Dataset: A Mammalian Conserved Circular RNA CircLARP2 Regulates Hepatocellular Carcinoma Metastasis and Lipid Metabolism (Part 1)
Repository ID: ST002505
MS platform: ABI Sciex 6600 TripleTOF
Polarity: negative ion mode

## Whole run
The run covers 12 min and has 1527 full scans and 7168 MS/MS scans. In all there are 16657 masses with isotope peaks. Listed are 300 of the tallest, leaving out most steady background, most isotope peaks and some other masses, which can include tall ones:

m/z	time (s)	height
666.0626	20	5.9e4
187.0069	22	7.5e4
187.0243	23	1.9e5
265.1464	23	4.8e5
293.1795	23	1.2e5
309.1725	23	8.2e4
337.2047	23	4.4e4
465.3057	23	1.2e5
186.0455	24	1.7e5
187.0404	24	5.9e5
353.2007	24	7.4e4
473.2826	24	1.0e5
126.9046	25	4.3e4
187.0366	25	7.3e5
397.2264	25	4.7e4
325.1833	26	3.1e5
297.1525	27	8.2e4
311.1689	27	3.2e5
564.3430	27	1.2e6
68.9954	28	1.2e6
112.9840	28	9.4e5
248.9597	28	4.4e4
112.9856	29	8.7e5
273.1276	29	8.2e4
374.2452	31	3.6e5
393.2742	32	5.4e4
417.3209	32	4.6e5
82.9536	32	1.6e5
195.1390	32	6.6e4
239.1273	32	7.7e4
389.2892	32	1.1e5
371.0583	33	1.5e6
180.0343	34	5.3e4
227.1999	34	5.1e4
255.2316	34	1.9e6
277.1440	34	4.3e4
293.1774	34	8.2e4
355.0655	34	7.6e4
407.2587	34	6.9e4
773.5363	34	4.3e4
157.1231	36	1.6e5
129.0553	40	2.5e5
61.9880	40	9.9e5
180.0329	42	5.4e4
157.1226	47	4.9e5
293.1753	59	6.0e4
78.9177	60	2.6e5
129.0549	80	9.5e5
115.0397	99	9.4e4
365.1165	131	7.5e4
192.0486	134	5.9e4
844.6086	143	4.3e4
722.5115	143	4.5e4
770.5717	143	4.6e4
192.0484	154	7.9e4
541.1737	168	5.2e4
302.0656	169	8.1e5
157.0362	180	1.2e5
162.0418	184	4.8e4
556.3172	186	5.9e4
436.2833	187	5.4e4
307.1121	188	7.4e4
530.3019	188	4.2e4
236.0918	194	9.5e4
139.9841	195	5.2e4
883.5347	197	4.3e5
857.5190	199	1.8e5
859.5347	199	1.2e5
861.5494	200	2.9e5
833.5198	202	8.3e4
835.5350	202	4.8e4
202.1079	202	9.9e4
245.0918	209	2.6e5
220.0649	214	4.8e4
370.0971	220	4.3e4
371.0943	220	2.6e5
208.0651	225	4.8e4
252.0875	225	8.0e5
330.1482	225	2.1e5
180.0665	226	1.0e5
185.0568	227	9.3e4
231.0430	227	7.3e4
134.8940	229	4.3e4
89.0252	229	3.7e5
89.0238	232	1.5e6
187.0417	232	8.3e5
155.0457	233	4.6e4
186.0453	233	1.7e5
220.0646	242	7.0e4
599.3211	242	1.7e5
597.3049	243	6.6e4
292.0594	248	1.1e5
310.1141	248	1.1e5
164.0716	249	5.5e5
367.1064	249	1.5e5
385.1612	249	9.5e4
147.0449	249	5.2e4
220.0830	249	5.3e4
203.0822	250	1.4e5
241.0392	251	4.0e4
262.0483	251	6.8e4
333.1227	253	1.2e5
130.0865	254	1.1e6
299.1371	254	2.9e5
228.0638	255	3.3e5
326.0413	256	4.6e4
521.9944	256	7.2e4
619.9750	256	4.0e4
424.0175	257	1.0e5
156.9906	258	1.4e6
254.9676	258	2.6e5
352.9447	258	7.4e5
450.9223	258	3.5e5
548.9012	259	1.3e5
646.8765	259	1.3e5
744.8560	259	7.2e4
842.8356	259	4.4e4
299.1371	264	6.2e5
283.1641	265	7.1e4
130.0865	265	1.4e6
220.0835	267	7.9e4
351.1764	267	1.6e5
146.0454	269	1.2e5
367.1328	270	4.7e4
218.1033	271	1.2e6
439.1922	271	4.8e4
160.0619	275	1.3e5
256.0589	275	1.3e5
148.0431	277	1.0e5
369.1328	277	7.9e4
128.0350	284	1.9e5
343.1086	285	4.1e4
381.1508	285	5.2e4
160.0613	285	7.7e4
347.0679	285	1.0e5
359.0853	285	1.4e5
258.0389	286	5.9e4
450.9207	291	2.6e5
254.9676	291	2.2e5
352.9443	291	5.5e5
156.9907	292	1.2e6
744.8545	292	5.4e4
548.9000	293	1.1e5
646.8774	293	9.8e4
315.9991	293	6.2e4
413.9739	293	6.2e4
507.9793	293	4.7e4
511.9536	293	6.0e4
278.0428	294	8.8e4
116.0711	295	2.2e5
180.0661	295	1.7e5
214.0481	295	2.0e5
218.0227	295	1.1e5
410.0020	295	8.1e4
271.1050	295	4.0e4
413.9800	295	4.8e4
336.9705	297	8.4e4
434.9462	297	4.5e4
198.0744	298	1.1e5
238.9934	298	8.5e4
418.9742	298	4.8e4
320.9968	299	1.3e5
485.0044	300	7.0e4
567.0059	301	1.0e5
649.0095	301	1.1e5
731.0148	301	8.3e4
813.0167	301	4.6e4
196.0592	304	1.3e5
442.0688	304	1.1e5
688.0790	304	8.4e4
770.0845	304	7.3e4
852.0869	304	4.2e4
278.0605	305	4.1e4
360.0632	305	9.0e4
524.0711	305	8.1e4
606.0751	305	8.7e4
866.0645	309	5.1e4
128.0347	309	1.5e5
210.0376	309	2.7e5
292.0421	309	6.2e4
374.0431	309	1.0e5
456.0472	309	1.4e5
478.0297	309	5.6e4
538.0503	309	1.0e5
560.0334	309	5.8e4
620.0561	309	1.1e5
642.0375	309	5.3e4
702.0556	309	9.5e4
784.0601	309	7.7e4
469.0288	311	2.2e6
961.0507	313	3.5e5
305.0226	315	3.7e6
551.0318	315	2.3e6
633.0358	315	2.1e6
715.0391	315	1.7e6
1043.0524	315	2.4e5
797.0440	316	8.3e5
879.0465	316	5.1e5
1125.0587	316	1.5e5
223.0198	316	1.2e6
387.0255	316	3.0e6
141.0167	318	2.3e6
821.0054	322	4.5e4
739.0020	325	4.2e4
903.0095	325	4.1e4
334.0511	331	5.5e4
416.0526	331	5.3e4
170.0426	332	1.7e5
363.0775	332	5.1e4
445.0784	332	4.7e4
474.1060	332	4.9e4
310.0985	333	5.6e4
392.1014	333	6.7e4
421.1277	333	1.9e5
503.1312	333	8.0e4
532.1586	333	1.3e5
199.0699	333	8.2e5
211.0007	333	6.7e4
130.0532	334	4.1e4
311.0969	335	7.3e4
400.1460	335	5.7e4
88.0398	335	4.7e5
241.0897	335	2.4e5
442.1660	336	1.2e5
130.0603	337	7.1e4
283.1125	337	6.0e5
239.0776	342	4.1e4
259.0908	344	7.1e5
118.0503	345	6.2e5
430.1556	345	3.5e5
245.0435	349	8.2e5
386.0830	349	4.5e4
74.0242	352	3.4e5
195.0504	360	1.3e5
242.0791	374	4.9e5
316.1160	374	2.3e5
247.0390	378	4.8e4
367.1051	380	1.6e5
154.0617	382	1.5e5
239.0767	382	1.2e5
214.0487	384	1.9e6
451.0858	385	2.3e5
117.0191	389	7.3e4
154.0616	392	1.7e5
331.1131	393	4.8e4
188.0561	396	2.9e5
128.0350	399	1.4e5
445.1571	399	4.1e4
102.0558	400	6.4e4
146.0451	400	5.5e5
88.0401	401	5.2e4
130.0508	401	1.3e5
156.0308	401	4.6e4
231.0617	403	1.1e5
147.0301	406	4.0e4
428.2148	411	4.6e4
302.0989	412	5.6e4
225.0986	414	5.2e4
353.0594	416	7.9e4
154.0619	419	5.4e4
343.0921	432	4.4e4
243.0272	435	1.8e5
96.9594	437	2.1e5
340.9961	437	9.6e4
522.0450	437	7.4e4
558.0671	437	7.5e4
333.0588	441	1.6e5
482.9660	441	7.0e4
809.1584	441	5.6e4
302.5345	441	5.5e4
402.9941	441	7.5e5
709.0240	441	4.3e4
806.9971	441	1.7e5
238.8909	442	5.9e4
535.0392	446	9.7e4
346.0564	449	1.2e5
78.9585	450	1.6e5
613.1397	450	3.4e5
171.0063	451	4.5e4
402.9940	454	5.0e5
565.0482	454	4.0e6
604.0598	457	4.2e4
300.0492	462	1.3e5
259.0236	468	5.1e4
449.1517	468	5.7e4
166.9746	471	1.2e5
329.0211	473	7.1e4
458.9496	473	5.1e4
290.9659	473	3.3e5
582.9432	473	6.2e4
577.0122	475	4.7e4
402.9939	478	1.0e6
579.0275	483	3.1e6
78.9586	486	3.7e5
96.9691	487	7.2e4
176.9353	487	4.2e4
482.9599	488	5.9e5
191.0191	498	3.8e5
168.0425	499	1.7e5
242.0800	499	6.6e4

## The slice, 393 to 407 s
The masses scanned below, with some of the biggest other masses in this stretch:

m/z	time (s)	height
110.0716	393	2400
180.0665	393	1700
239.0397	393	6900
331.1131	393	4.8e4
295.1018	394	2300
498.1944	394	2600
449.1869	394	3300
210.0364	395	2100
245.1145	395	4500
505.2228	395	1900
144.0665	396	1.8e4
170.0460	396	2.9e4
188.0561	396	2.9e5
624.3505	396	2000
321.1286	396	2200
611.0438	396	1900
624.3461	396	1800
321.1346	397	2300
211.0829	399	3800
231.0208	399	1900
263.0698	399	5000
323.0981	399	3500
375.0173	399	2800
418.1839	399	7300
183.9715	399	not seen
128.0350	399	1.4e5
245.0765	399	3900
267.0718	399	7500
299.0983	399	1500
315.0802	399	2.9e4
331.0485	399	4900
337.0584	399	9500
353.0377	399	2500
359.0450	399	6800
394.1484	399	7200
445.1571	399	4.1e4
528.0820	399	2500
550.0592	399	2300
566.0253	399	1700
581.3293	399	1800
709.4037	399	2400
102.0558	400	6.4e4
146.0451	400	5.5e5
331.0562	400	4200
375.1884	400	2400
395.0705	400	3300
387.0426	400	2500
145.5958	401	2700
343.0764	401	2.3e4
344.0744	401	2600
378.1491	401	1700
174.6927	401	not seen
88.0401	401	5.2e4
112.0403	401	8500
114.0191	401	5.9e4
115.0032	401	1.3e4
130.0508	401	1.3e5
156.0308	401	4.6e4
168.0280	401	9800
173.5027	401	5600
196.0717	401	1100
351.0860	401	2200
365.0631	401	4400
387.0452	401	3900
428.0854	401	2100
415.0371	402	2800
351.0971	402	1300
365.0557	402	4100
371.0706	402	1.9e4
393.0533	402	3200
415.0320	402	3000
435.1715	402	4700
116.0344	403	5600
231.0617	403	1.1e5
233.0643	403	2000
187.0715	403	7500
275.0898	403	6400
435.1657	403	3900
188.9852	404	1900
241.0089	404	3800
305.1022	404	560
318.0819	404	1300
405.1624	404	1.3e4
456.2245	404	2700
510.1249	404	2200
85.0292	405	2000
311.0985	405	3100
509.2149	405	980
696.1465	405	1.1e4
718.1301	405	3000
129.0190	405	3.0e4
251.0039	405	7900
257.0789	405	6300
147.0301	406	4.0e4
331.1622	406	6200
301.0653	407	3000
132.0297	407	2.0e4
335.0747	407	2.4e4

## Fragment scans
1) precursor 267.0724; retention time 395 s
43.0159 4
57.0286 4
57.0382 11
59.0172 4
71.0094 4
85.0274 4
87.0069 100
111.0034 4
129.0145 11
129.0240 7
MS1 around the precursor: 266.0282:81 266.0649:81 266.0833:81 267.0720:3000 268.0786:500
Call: Tentative composition C9H15O9-. This ion alone may not settle the call. Much of the strong signal is not assigned to this ion.

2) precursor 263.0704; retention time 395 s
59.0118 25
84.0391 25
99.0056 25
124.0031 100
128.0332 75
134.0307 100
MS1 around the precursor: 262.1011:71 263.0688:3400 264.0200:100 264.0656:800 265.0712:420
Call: Tentative composition C9H13N2O7-. The selected precursor is its M+2 isotope peak.

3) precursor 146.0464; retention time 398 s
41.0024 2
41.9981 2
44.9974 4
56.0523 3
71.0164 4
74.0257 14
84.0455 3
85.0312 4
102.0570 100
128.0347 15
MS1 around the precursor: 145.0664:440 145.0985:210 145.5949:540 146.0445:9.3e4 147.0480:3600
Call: [M-H]- of glutamic acid (C5H9NO4); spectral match. NC(CCC(=O)O)C(=O)O Isomers are not excluded.
Peak formulas, by exact mass:
  128.0347 = C5H6NO3- loss of H2O
  102.0570 = C4H8NO2- loss of CO2
  74.0257 = C2H4NO2- glycinate
  44.9974 = CHO2-
  41.9981 = CNO-
  41.0024 = C2HO-

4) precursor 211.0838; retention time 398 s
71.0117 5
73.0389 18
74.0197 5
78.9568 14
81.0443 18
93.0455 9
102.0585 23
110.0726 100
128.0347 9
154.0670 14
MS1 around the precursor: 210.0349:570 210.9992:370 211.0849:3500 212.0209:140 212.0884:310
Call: [M-H]- of C8H12N4O3; a weak lead is Gly-his, NCC(=O)NC(Cc1cnc[nH]1)C(=O)O or something close to it.
Peak formulas, by exact mass:
  128.0347 = C5H6NO3- loss of C3H5N3
  110.0726 = C5H8N3-
  93.0455 = C5H5N2-

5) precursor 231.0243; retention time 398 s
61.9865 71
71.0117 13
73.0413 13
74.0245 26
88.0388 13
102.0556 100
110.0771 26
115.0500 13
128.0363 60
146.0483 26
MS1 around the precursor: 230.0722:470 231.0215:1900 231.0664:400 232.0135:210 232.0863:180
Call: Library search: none. No formula scored well. Low-mass fragments fit 74.0245 C2H4NO2-, 73.0413 C2H5N2O-.

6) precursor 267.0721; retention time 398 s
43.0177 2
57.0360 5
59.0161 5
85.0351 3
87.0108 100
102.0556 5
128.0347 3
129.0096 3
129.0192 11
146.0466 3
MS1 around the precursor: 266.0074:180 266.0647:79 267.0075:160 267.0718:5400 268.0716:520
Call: Composition C9H15O9-; not identified further. This scan alone may not settle the call. Much of the strong signal is not assigned to this ion.

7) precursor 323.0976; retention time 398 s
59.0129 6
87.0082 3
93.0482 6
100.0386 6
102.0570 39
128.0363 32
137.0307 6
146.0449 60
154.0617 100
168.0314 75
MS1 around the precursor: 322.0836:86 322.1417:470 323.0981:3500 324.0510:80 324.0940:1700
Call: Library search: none. No formula scored well. Low-mass fragments fit 102.0570 C4H8NO2-, 59.0129 C2H3O2-.

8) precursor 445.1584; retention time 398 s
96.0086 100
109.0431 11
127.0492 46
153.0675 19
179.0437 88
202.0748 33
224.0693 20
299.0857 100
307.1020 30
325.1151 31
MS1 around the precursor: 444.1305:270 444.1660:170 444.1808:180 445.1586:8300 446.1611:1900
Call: Reads as metal adduct ion.

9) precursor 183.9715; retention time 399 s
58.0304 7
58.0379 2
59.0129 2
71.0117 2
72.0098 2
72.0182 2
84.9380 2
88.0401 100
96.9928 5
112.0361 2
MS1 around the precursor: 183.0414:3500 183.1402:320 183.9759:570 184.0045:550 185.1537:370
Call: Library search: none. No formula scored well.

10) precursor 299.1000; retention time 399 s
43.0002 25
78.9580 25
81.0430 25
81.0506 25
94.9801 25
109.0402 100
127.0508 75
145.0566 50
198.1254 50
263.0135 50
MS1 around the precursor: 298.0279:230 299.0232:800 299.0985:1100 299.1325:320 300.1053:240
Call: Tentative composition C11H15N4O6-. Class: Carboxylic acids and derivatives. The spectrum may be mixed.
Peak formulas, by exact mass:
  127.0508 = C5H7N2O2-
  109.0402 = C5H5N2O-
Possible structures for C11H16N4O6 [M-H]- (probability):
  NC(=O)CC(NC(=O)C1CCC(=O)N1)C(=O)NCC(=O)O 24%
  NC(=O)CCC(NC(=O)NC1CCC(=O)NC1=O)C(=O)O 7%
  not listed 69%

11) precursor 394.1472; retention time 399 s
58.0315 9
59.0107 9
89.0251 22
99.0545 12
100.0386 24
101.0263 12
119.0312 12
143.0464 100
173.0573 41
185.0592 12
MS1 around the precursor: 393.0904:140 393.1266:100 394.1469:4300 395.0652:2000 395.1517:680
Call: Likely formula C14H25N3O10 ([M-H]-, ion C14H24N3O10-).
Peak formulas, by exact mass:
  173.0573 = C6H9N2O4-
  143.0464 = C5H7N2O3-
  89.0251 = C3H5O3-
Possible structures for C14H25N3O10 [M-H]- (probability):
  CC(=O)NC1C(OCC(N)C(=O)NC(CO)C(=O)O)OC(CO)C(O)C1O (in silico) 19%
  not listed 81%

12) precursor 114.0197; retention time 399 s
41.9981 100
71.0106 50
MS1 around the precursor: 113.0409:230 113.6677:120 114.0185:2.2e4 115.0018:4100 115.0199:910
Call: Composition C4H4NO3-; not identified further. This scan alone may not settle the call.
Peak formulas, by exact mass:
  41.9981 = CNO- loss of C3H4O2

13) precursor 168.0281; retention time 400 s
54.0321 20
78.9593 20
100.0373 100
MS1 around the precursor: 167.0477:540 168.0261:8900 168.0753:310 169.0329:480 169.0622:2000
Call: Appears at about the same time as scan 3, and the two masses fit one molecule, C5H9NO4, as [M-H]- there and [M+Na-2H]- here. Likely glutamic acid, NC(CCC(=O)O)C(=O)O (C5H9NO4, [M+Na-2H]-). Class: Carboxylic acids and derivatives. This ion alone may not settle the call.
Peak formulas, by exact mass:
  54.0321 = CH5NNa-

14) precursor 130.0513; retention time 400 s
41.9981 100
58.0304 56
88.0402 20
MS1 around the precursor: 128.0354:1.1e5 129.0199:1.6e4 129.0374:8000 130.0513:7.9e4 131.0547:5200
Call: Composition C5H8NO3-; not identified further.
Peak formulas, by exact mass:
  88.0402 = C3H6NO2- loss of C2H2O
  58.0304 = C2H4NO- loss of C3H4O2
  41.9981 = CNO- loss of C4H8O2

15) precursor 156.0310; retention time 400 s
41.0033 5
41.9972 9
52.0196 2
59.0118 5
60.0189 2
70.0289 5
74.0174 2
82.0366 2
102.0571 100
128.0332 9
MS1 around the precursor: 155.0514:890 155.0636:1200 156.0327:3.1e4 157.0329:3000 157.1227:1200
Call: Tentative composition C6H6NO4-. This scan alone may not settle the call. Much of the strong signal is not assigned to this ion.

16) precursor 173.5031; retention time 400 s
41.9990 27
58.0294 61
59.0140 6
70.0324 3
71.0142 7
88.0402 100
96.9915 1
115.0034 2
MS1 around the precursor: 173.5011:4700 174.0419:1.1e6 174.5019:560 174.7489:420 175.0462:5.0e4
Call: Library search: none. No formula scored well. The spectrum may be mixed.

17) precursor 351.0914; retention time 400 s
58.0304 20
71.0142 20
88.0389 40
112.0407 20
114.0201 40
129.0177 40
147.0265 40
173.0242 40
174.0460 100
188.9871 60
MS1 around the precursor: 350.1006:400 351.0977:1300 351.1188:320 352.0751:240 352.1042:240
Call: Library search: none. No formula scored well. Low-mass fragments fit 114.0201 C4H4NO3-, 112.0407 C5H6NO2-, 88.0389 C3H6NO2-, 71.0142 C3H3O2-, 58.0304 C2H4NO-.

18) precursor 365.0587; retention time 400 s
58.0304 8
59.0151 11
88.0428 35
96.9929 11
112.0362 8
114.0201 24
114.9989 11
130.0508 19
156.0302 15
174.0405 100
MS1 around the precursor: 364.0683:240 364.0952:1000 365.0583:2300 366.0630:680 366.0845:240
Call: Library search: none. No formula scored well. Low-mass fragments fit 130.0508 C5H8NO3-, 114.0201 C4H4NO3-, 59.0151 C2H3O2-, 58.0304 C2H4NO-.

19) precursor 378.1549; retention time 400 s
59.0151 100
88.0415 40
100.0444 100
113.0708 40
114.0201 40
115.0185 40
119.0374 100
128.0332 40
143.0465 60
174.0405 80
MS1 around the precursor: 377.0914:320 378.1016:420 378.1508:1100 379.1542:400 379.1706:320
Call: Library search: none. No formula scored well. Low-mass fragments fit 114.0201 C4H4NO3-, 88.0415 C3H6NO2-, 59.0151 C2H3O2-.

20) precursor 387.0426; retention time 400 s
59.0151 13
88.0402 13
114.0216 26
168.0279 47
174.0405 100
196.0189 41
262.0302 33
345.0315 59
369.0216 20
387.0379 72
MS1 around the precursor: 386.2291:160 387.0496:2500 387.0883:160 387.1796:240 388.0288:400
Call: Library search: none. Ranked ion formulas (unconfirmed): C15H10F3N2O7-, score 0.29; C18H9F2N2O6-, score 0.27. Neutral losses: C2H2O to 345.0315. Low-mass fragments fit 88.0402 C3H6NO2-, 59.0151 C2H3O2-.

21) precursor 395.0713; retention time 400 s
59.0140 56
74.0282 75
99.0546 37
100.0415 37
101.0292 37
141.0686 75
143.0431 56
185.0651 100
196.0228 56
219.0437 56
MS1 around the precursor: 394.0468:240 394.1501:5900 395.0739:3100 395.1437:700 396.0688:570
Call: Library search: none. No formula scored well. Low-mass fragments fit 100.0415 C4H6NO2-, 59.0140 C2H3O2-.

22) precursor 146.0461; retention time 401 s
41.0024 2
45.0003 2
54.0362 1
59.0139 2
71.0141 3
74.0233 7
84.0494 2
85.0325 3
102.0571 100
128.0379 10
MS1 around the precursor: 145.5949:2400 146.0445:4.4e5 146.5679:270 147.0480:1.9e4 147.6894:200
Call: Neutral formula C5H9NO4 ([M-H]-); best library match glutamic acid, SMILES NC(CCC(=O)O)C(=O)O.
Peak formulas, by exact mass:
  102.0571 = C4H8NO2- loss of CO2
  74.0233 = C2H4NO2- glycinate
  54.0362 = C3H4N- loss of C2H4O4
  41.0024 = C2HO-

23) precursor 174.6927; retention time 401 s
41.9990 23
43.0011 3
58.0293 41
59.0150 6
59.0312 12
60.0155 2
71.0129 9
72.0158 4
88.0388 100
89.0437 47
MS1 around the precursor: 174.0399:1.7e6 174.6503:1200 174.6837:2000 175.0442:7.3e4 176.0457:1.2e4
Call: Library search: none. No formula scored well.

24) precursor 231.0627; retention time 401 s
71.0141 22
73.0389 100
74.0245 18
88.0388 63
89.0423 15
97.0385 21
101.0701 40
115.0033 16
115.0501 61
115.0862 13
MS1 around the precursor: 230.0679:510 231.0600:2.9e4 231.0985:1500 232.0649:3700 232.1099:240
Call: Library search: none. No formula scored well. Low-mass fragments fit 115.0862 C5H11N2O-, 115.0501 C4H7N2O2-, 115.0033 C4H3O4-, 74.0245 C2H4NO2-, 71.0141 C3H3O2-.

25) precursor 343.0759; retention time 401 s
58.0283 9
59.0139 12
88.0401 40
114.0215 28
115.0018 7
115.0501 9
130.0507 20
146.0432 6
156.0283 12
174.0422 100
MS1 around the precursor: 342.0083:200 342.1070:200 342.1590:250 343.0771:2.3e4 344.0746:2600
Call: Likely formula C10H16N2O7 ([M-H+HCOONa]-, ion C11H16N2NaO9-). Class: Carboxylic acids and derivatives. This ion alone may not settle the call.
Peak formulas, by exact mass:
  156.0283 = C4H7NNaO4-
  146.0432 = C3H9NNaO4-
  130.0507 = C5H8NO3-
  115.0018 = C2H4NaO4-
  88.0401 = C3H6NO2-
  59.0139 = C2H3O2-

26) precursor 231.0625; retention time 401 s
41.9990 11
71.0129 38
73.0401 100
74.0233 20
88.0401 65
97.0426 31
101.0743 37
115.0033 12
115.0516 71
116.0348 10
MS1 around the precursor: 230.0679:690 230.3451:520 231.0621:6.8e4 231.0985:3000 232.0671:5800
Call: [M-H]- of C8H12N2O6; probably 2-[(2-acetamidoacetyl)amino]butanedioic acid, CC(=O)NCC(=O)NC(CC(=O)O)C(=O)O or a near isomer. Class: Carboxylic acids and derivatives.
Peak formulas, by exact mass:
  116.0348 = C4H6NO3-
  115.0516 = C4H7N2O2-
  115.0033 = C4H3O4-
  88.0401 = C3H6NO2-
  74.0233 = C2H4NO2-
  73.0401 = C2H5N2O-
  71.0129 = C3H3O2-
  41.9990 = CNO-

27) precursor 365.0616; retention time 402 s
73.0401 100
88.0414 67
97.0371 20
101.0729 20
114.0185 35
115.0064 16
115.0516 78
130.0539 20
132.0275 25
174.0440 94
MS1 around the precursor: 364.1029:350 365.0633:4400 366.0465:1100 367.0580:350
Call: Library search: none. No formula scored well. Low-mass fragments fit 114.0185 C4H4NO3-, 101.0729 C4H9N2O-, 88.0414 C3H6NO2-, 73.0401 C2H5N2O-.

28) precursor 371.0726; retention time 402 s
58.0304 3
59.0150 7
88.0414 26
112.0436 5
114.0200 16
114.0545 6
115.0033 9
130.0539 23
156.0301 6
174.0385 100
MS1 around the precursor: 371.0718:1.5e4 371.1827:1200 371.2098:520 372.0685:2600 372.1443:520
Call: Tentative composition C12H14F3N2O8-. This ion alone may not settle the call.
Peak formulas, by exact mass:
  88.0414 = C3H6NO2-
  59.0150 = C2H3O2-

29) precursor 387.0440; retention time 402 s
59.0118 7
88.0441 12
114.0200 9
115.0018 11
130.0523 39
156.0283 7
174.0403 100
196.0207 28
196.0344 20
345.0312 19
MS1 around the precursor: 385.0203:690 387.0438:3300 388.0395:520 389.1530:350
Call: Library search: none. No formula scored well. Neutral losses: C2H2O to 345.0312. Low-mass fragments fit 114.0200 C4H4NO3-.

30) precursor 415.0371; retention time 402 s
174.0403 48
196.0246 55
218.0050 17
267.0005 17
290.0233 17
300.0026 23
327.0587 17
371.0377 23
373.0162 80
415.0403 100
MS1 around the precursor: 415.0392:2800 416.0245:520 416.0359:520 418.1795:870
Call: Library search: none. No formula scored well.

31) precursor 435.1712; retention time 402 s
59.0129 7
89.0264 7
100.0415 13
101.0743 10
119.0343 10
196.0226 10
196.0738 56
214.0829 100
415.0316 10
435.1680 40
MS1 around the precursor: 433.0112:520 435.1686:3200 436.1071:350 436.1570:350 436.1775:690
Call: Likely formula C16H28N4O10 ([M-H]-, ion C16H27N4O10-). This scan alone may not settle the call.
Peak formulas, by exact mass:
  435.1680 = C16H27N4O10- (precursor)
  214.0829 = C8H12N3O4-
  119.0343 = C4H7O4-
  100.0415 = C4H6NO2-
  59.0129 = C2H3O2-
Possible structures for C16H28N4O10 [M-H]- (probability):
  CC(=O)NC1C(NC(=O)CC(N)C(=O)NC(C(=O)O)C(C)O)OC(CO)C(O)C1O (in silico) 10%
  not listed 90%

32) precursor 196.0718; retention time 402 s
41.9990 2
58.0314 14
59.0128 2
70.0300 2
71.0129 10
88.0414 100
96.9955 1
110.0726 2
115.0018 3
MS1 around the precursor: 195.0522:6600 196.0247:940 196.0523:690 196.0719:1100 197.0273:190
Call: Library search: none. Ranked ion formulas (unconfirmed): C8H10N3O3-, score 0.39. Low-mass fragments fit 88.0414 C3H6NO2-, 71.0129 C3H3O2-. The spectrum may be mixed.

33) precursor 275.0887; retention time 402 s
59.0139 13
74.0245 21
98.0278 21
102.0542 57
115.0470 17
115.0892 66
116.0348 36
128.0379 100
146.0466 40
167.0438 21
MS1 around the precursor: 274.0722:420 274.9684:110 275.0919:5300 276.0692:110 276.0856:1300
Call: Composition C10H15N2O7-; not identified further. Class: Carboxylic acids and derivatives.
Peak formulas, by exact mass:
  146.0466 = C5H8NO4-
  116.0348 = C4H6NO3-
  74.0245 = C2H4NO2-
  59.0139 = C2H3O2-

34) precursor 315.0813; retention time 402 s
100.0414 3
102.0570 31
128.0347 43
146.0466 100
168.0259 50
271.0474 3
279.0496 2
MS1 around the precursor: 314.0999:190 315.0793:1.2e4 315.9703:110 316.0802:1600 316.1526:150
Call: Elutes with scan 3, and together they fit one molecule, C5H9NO4, as [M-H]- there and [2M+Na-2H]- here. Without that clue: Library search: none. Ranked ion formulas (unconfirmed): C12H15N2O8-, score 0.15. Low-mass fragments fit 102.0570 C4H8NO2-.

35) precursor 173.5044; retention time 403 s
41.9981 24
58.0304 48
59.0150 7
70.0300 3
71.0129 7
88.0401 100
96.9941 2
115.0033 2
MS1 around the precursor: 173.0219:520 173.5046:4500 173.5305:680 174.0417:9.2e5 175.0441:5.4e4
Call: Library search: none. No formula scored well. The spectrum may be mixed.

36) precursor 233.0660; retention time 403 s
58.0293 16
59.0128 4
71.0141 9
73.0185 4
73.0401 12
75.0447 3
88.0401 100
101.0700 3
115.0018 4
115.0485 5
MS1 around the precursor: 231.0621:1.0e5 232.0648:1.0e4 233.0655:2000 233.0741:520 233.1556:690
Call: Likely formula C8H12N4O3 ([M+Na-2H]-, ion C8H10N4NaO3-). Class: Carboxylic acids and derivatives. This ion alone may not settle the call.
Peak formulas, by exact mass:
  88.0401 = C3H6NO2-
  73.0401 = C2H5N2O-
  71.0141 = C3H3O2-
  59.0128 = C2H3O2-
  58.0293 = C2H4NO-

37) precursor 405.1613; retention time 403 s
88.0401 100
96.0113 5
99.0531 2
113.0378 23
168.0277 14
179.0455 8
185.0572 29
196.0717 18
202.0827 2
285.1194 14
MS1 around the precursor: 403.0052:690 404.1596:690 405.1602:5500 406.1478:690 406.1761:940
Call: Likely formula C15H26N4O9 ([M-H]-, ion C15H25N4O9-).
Peak formulas, by exact mass:
  196.0717 = C8H10N3O3-
  185.0572 = C7H9N2O4-
  179.0455 = C8H7N2O3-
  88.0401 = C3H6NO2-
Possible structures for C15H26N4O9 [M-H]- (probability):
  CC(=O)NC1C(NC(=O)CC(N)C(=O)NC(C)C(=O)O)OC(CO)C(O)C1O (in silico) 16%
  not listed 84%

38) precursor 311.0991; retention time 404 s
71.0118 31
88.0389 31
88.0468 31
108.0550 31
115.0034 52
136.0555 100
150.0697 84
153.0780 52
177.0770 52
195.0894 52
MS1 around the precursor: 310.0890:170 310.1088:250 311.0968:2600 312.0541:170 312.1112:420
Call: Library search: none. No formula scored well. Low-mass fragments fit 115.0034 C4H3O4-, 88.0389 C3H6NO2-.

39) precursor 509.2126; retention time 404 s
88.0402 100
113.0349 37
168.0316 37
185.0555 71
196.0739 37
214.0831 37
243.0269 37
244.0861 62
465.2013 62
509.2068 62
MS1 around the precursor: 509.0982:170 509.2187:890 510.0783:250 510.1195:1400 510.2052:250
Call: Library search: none. No formula scored well. Low-mass fragments fit 113.0349 C4H5N2O2-, 88.0402 C3H6NO2-.

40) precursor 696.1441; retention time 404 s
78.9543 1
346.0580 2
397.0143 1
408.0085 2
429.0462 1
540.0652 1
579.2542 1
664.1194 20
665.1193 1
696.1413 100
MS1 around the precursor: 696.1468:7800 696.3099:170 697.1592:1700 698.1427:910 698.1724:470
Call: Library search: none. Ranked ion formulas (unconfirmed): C29H30NO19-, score 0.34. Neutral losses: CH4O to 664.1194.

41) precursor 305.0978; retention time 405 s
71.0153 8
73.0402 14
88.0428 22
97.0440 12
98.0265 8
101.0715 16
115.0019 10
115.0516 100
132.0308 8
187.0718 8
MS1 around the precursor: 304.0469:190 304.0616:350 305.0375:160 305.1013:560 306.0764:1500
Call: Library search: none. No formula scored well. Low-mass fragments fit 101.0715 C4H9N2O-, 73.0402 C2H5N2O-.

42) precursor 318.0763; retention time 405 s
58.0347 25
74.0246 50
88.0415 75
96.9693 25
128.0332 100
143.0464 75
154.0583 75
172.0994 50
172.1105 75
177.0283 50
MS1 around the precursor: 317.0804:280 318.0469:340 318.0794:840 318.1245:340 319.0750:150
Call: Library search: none. No formula scored well. Low-mass fragments fit 88.0415 C3H6NO2-, 74.0246 C2H4NO2-.

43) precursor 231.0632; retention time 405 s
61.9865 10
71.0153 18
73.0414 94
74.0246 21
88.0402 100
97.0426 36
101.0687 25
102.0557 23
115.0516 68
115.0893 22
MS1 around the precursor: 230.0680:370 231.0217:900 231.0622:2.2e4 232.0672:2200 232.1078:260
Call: Composition C8H11N2O6-; not identified further. Class: Carboxylic acids and derivatives.
Peak formulas, by exact mass:
  115.0516 = C4H7N2O2-
  102.0557 = C4H8NO2-
  88.0402 = C3H6NO2-
  74.0246 = C2H4NO2-
  73.0414 = C2H5N2O-

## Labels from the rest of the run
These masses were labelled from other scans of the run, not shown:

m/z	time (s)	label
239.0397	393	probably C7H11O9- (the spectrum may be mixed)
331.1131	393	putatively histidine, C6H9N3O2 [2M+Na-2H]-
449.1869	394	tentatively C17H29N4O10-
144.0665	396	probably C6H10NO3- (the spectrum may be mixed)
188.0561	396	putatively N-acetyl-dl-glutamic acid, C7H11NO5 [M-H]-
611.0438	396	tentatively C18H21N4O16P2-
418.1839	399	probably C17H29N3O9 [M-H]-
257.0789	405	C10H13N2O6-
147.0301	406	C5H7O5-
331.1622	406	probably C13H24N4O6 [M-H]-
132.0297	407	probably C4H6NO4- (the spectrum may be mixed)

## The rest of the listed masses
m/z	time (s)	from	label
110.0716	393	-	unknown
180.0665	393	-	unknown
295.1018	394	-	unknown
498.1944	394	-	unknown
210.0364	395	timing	probably [M+Na-2H]- of the molecule that gives 188.0561 (putatively N-acetyl-dl-glutamic acid)
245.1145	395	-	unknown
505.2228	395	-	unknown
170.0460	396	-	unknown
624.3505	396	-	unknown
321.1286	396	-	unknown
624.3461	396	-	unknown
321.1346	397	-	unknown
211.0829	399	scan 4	tentatively Gly-his or an isomer, C8H12N4O3 [M-H]-
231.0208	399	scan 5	unknown
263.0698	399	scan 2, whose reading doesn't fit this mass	unknown
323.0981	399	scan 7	unknown
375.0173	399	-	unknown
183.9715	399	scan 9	unknown
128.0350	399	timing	probably [M-H-H2O]- of the molecule that gives 146.0451 (putatively glutamic acid)
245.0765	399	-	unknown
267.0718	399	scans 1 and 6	tentatively C9H15O9- (the spectrum may be mixed)
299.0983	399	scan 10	tentatively C11H15N4O6- (the spectrum may be mixed)
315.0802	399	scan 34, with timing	probably [2M+Na-2H]- of the molecule that gives 146.0451 (putatively glutamic acid)
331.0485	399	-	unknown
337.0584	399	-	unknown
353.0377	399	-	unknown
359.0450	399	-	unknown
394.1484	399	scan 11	probably C14H25N3O10 [M-H]-
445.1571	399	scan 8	probably a metal adduct ion
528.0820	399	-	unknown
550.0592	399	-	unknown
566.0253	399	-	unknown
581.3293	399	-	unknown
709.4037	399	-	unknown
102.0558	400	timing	probably an in-source fragment of the molecule that gives 146.0451 (putatively glutamic acid)
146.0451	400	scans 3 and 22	putatively glutamic acid, C5H9NO4 [M-H]-
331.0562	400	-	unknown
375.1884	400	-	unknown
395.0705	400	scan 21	unknown
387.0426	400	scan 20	unknown
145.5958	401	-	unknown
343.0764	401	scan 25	probably C10H16N2O7 [M-H+HCOONa]-
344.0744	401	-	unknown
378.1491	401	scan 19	unknown
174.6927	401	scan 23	unknown
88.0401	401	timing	probably an in-source fragment of the molecule that gives 130.0508 (C5H8NO3-)
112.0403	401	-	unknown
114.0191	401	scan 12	probably C4H4NO3-
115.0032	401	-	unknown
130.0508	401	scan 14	C5H8NO3-
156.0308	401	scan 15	tentatively C6H6NO4- (the spectrum may be mixed)
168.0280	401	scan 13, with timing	probably [M+Na-2H]- of the molecule that gives 146.0451 (putatively glutamic acid)
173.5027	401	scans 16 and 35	unknown
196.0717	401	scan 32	unknown
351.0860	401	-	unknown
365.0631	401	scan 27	unknown
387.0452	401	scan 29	unknown
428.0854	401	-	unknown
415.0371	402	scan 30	unknown
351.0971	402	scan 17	unknown
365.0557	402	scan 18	unknown
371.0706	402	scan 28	tentatively C12H14F3N2O8-
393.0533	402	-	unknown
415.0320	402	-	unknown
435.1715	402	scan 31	probably C16H28N4O10 [M-H]-
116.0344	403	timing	probably an in-source fragment of the molecule that gives 275.0898 (C10H15N2O7-)
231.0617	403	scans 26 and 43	likely 2-[(2-acetamidoacetyl)amino]butanedioic acid or an isomer, C8H12N2O6 [M-H]-
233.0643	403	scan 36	probably C8H12N4O3 [M+Na-2H]-
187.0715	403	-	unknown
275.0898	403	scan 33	C10H15N2O7-
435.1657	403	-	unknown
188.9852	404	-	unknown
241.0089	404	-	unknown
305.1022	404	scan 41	unknown
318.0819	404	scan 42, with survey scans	probably an isotope peak of 316.0821
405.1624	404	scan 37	probably C15H26N4O9 [M-H]-
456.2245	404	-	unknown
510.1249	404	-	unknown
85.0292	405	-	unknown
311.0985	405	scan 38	unknown
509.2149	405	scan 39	unknown
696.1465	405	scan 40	unknown
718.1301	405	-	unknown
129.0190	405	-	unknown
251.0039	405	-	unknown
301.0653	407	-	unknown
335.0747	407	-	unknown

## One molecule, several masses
- At 396 s, 2 masses probably come from one molecule, putatively N-acetyl-dl-glutamic acid (C7H11NO5): 188.0561 [M-H]- and 210.0364 [M+Na-2H]-.
- At 400 s, 5 masses probably come from one molecule, putatively glutamic acid (C5H9NO4): 146.0451 [M-H]-, 168.0280 [M+Na-2H]-, 128.0350 [M-H-H2O]-, 315.0802 [2M+Na-2H]- and 102.0558 fragment.